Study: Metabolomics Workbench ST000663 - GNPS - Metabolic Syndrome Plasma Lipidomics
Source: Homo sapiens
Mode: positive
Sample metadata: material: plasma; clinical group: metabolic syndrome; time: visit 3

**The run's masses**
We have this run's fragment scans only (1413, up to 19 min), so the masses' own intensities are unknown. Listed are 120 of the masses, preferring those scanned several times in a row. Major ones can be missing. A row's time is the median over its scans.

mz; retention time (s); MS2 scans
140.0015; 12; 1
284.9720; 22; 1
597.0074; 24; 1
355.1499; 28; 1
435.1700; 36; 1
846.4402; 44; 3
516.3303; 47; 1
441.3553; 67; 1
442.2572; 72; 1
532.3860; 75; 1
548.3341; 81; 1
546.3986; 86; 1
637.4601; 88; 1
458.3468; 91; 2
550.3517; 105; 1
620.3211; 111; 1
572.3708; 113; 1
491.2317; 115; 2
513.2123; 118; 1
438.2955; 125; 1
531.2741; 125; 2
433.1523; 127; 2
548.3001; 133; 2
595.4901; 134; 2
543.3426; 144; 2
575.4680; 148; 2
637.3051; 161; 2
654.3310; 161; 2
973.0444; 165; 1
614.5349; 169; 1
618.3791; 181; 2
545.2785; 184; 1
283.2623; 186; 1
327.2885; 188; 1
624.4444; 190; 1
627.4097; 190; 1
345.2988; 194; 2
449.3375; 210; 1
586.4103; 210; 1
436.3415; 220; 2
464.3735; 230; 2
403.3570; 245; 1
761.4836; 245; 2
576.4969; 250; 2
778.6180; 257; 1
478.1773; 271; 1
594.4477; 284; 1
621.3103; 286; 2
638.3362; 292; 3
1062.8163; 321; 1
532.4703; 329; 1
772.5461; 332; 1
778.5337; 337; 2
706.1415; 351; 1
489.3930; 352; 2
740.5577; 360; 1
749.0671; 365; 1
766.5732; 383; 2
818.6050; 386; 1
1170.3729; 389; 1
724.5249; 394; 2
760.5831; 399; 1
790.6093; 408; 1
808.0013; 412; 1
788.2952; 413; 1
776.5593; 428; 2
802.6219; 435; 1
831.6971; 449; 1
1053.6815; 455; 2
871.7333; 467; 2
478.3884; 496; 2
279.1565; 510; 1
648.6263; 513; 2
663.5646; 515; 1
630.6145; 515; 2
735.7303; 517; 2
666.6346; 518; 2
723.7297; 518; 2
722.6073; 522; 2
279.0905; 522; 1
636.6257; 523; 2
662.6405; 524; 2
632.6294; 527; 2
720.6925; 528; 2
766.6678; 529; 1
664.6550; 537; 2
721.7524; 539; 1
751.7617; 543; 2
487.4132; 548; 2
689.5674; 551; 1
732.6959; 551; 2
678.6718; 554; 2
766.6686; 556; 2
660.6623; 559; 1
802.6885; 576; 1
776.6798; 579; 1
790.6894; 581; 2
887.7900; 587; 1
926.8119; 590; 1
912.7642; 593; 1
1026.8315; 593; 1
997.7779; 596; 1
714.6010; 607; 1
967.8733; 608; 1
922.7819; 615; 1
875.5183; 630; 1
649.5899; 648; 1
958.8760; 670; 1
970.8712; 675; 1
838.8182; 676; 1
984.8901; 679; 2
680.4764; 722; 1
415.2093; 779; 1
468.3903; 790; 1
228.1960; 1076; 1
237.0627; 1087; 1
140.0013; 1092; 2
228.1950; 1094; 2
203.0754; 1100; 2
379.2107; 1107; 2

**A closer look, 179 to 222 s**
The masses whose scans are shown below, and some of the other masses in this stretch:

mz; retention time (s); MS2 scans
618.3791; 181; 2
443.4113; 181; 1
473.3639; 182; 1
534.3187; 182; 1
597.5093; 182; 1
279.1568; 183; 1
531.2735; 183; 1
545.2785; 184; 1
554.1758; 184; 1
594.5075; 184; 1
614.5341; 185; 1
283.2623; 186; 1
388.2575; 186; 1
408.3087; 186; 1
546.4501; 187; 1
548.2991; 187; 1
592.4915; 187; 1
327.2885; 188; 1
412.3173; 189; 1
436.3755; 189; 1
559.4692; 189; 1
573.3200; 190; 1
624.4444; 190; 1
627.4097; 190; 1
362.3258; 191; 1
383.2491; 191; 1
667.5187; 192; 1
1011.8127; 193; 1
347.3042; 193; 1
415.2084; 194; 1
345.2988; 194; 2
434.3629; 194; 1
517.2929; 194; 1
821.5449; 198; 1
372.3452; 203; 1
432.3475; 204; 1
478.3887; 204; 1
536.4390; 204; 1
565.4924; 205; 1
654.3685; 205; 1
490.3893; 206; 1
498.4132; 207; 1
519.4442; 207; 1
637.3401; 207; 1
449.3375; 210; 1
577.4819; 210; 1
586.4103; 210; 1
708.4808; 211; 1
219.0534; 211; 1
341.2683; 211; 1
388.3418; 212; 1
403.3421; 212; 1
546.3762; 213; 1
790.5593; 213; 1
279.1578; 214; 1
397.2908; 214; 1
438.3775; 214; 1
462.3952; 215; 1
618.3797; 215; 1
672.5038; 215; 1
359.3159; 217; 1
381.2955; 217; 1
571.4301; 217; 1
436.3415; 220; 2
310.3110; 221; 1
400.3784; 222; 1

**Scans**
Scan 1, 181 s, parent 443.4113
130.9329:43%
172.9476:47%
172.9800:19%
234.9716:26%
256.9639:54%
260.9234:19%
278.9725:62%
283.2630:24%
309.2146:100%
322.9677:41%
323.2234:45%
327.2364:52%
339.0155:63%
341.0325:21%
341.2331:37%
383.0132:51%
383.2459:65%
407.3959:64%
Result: Tentative composition C27H55O4+. A better scan would help confirm this. Much of the strong signal is not assigned to this ion.

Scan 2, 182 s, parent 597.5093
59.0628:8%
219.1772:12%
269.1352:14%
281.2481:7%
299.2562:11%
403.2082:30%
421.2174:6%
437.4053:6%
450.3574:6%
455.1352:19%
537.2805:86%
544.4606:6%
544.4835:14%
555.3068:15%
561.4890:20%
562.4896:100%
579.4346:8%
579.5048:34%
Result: Tentative composition C36H69O6+. A better scan would help confirm this.

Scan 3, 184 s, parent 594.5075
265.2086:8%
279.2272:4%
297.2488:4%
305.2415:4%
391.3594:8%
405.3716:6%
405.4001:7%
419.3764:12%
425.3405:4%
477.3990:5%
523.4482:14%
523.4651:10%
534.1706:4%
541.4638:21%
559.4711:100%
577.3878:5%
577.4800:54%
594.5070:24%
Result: Likely formula C36H64O5 ([M+NH4]+, ion C36H68NO5+).
Peak assignments:
- 391.3594 C26H47O2+
- 405.3716 C27H49O2+
- 419.3764 C27H49NO2+•
- 523.4482 C36H59O2+
- 541.4638 C36H61O3+ (loss of 2 H2O + NH3)
- 559.4711 C36H63O4+ (loss of H2O + NH3)
- 577.4800 C36H65O5+ (loss of NH3)
- 594.5070 precursor

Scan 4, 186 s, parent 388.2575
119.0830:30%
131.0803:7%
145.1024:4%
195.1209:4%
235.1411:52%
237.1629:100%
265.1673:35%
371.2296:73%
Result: Tentative formulas, best first: C20H35N3NaO3+ 0.16.

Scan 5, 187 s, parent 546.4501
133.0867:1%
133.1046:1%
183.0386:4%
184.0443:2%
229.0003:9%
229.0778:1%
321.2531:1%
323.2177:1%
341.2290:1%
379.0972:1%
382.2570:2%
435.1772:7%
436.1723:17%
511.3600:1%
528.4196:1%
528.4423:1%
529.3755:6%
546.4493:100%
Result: Tentative composition C34H60NO4+.

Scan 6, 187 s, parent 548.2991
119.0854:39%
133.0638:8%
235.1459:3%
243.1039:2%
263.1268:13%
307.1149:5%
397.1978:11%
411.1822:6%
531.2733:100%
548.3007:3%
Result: Likely formula C33H38O6 ([M+NH4]+, ion C33H42NO6+).
Peak assignments:
- 119.0854 C9H11+
- 133.0638 C9H9O+
- 263.1268 C15H19O4+
- 411.1822 C24H27O6+
- 531.2733 C33H39O6+ (loss of NH3)
- 548.3007 precursor

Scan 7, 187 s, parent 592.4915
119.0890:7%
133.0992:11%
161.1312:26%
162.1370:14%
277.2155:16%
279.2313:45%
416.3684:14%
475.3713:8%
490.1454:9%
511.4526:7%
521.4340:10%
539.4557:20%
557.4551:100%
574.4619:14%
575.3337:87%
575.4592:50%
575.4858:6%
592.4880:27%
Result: Tentative composition C36H66NO5+.
Candidates, with the chance of each:
- CC(C(O)C(O)C(O)C(O)C(O)CN)C1CCC2(C)C1CCC1(C)C2CCC2C3(C)CCC(C)C(C)(C)C3CCC21C as [M+H]+ (21%)
- 2-heptacosyl-2,5,7-trihydroxy-3H-chromen-4-one, CCCCCCCCCCCCCCCCCCCCCCCCCCCC1(O)CC(=O)c2c(O)cc(O)cc2O1 as [M+NH4]+ (3%)
- something else (76%)
Peak assignments:
- 277.2155 C18H29O2+
- 279.2313 C18H31O2+
- 511.4526 C35H59O2+
- 521.4340 C36H57O2+
- 557.4551 C36H61O4+ (loss of H2O + NH3)
- 574.4619 C36H62O5+•
- 592.4880 precursor

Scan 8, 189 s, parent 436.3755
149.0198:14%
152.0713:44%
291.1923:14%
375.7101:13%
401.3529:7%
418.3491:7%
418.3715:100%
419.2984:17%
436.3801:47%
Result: Ion formula C27H50NO3+; adduct and structure open. A better scan would help confirm this.

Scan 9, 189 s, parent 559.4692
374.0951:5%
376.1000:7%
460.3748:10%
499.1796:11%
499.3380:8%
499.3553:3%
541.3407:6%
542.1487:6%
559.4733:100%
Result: Tentative composition C36H63O4+. A better scan would help confirm this.

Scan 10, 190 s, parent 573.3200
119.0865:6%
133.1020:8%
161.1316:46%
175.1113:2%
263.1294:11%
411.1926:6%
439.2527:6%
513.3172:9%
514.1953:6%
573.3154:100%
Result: Small ions: 133.1020 C10H13+, 119.0865 C9H11+.

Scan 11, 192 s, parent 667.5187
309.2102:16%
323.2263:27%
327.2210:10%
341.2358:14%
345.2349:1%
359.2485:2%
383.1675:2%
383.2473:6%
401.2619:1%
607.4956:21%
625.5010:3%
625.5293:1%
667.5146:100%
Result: Tentative formulas, best first: C45H67N2O2+ 0.09.

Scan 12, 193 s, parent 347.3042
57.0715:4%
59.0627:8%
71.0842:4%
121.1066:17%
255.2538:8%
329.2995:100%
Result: Tentative composition C22H39N2O+. A better scan would help confirm this.

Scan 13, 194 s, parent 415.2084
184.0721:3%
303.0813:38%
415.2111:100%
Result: Tentative composition C22H32NaO6+. A better scan would help confirm this.

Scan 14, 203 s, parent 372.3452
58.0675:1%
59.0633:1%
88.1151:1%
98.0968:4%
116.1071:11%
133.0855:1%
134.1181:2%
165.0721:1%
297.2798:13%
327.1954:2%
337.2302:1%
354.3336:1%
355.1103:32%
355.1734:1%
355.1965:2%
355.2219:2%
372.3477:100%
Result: Likely formula C22H45NO3 ([M+H]+, ion C22H46NO3+).

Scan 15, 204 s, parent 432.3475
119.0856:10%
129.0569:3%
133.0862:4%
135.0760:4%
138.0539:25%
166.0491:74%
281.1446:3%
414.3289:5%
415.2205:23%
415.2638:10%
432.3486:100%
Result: Tentative composition C27H46NO3+.
Peak assignments:
- 119.0856 C9H11+
- 138.0539 C7H8NO2+
- 166.0491 C8H8NO3+
- 432.3486 precursor

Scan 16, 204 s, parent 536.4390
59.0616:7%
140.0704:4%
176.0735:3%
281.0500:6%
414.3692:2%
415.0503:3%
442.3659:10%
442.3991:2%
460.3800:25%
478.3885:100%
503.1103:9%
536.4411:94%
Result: Tentative formulas, best first: C31H58N3O4+ 0.09.

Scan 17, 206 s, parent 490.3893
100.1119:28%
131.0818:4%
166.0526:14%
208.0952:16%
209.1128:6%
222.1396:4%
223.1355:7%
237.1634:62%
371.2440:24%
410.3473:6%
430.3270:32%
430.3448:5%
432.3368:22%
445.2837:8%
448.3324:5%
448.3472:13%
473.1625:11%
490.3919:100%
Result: Tentative composition C30H52NO4+.

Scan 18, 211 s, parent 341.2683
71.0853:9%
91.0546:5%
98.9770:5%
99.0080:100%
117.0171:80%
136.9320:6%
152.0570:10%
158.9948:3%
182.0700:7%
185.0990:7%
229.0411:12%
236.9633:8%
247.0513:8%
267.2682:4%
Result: Tentative composition C20H37O4+. The call may need more than this one scan.
Candidates for C20H36O4 [M+H]+, with the chance of each:
- Bis(2-ethylhexyl), CCCCC(CC)COC(=O)C=CC(=O)OCC(CC)CCCC (50%)
- something else (50%)
Peak assignments:
- 71.0853 C5H11+
- 91.0546 C7H7+
- 99.0080 C4H3O3+
- 117.0171 C4H5O4+
- 267.2682 C18H35O+ (loss of C2H2O3)

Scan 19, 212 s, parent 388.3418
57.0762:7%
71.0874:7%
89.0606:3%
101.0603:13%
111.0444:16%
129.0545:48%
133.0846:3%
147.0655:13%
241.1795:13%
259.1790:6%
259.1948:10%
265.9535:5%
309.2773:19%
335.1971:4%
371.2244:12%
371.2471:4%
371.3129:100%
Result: Ion formula C22H46NO4+; adduct and structure open. Another ion of the same compound would help confirm this.

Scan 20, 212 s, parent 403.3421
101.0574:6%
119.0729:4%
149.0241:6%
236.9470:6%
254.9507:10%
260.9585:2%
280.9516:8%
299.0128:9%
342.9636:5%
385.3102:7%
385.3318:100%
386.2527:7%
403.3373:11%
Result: Tentative composition C23H47O5+. A better scan would help confirm this.
Candidates for C23H46O5 [M+H]+, with the chance of each:
- [2-hydroxy-3-(2-hydroxyethoxy)propyl] octadecanoate, CCCCCCCCCCCCCCCCCC(=O)OCC(O)COCCO (8%)
- 1,2,3,5-tetrahydroxytricosan-4-one, CCCCCCCCCCCCCCCCCCC(O)C(=O)C(O)C(O)CO (3%)
- something else (89%)
Peak assignments:
- 385.3318 C23H45O4+ (loss of H2O)
- 403.3373 precursor

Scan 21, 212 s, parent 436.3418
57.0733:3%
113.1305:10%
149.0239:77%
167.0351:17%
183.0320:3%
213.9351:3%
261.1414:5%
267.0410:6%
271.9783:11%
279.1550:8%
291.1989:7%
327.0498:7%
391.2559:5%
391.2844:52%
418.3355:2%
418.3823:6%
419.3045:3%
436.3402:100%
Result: Tentative composition C26H46NO4+. A better scan would help confirm this.
Candidates for C26H42O4 [M+NH4]+, with the chance of each:
- Dinonyl phthalate, CCCCCCCCCOC(=O)c1ccccc1C(=O)OCCCCCCCCC (8%)
- Octyl decyl phthalate, CCCCCCCCCCOC(=O)c1ccccc1C(=O)OCCCCCCCC (5%)
- something else (87%)
Peak assignments:
- 149.0239 C8H5O3+
- 167.0351 C8H7O4+
- 391.2844 C24H39O4+ (loss of C2H7N)
- 436.3402 precursor

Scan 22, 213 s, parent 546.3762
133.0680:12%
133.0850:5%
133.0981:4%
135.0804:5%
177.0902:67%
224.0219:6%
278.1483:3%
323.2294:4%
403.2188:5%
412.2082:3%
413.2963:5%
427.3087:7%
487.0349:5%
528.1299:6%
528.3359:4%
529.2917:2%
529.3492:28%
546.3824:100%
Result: Precursor loses NH3 to 529.3492. Tentative formulas, best first: C27H52N3O8+ 0.14.

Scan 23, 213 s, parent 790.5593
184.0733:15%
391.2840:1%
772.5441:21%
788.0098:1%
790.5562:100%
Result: Tentative composition C42H81NO10P+. Class: Glycerophospholipids.
Peak assignments:
- 184.0733 C5H15NO4P+
- 772.5441 C42H79NO9P+ (loss of H2O)
- 790.5562 precursor

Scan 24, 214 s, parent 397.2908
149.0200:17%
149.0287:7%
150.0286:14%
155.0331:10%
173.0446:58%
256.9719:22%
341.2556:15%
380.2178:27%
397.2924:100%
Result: Tentative composition C21H42NaO5+.

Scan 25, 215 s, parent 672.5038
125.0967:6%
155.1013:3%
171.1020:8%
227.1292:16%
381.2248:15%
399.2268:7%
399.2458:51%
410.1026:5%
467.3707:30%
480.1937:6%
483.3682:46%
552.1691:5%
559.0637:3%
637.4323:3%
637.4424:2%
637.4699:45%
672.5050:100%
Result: Ion formula C37H70NO9+; adduct and structure open. Class: Glycerolipids. A better scan would help confirm this.
Peak assignments:
- 125.0967 C8H13O+
- 171.1020 C9H15O3+
- 227.1292 C12H19O4+
- 399.2268 C20H33NO7+•
- 467.3707 C28H51O5+
- 483.3682 C28H51O6+
- 637.4699 C37H65O8+ (loss of H2O + NH3)
- 672.5050 precursor

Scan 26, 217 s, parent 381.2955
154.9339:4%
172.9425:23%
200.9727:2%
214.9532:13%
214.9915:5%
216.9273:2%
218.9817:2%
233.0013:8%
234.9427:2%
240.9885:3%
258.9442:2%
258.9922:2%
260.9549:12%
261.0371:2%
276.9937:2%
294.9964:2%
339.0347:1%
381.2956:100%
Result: Ion formula C21H42NaO4+; adduct and structure open. Another ion of the same compound would help confirm this.

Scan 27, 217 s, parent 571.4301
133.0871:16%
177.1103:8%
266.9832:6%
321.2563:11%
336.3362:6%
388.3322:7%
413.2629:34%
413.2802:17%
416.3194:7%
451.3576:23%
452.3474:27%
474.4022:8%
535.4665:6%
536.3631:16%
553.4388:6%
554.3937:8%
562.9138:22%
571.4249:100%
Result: Unassigned.

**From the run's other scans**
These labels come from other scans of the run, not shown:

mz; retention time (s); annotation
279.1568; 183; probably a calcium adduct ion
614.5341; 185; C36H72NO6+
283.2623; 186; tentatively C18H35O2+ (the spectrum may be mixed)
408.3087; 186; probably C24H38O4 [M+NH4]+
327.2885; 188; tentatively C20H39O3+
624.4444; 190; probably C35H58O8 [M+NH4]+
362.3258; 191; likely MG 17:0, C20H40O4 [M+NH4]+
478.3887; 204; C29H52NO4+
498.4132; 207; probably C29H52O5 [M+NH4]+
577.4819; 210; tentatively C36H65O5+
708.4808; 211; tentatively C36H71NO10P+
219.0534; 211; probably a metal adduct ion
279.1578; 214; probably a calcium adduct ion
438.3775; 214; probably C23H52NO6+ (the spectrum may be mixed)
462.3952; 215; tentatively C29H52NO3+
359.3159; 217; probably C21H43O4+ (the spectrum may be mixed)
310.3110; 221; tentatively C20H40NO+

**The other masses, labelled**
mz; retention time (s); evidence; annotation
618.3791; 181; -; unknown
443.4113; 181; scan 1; tentatively C27H55O4+ (the spectrum may be mixed)
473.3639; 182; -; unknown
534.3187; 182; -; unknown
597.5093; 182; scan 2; tentatively C36H69O6+
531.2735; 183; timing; probably [M+H]+ of the molecule that gives 548.2991 (C33H38O6)
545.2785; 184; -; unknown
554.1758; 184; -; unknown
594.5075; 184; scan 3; probably C36H64O5 [M+NH4]+
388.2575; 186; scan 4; unknown
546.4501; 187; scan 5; tentatively C34H60NO4+
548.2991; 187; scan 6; probably C33H38O6 [M+NH4]+
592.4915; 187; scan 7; tentatively C36H66NO5+
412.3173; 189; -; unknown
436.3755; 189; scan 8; probably C27H50NO3+
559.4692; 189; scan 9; tentatively C36H63O4+
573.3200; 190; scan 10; unknown
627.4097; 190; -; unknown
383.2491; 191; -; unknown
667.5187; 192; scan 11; unknown
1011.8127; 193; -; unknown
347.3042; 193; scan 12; tentatively C22H39N2O+
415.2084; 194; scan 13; tentatively C22H32NaO6+
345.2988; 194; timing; probably [M+H]+ of the molecule that gives 362.3258 (likely MG 17:0)
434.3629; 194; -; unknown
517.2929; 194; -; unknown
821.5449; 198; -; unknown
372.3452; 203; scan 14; probably C22H45NO3 [M+H]+
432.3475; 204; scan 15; tentatively C27H46NO3+
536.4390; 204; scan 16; unknown
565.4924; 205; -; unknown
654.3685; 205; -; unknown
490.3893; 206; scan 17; tentatively C30H52NO4+
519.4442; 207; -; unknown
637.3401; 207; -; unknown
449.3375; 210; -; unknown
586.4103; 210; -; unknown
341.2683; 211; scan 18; tentatively C20H37O4+
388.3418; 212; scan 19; probably C22H46NO4+
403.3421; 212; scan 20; tentatively C23H47O5+
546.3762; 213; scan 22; unknown
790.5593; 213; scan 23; tentatively C42H81NO10P+
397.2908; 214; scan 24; tentatively C21H42NaO5+
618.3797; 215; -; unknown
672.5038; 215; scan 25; probably C37H70NO9+
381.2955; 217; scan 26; probably C21H42NaO4+
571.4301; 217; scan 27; unknown
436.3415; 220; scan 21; tentatively C26H46NO4+
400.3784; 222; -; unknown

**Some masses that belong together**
- At 187 s, 2 masses probably come from one molecule, C33H38O6: 548.2991 [M+NH4]+ and 531.2735 [M+H]+.
- At 191 s, 2 masses probably come from one molecule, likely MG 17:0 (C20H40O4): 362.3258 [M+NH4]+ and 345.2988 [M+H]+.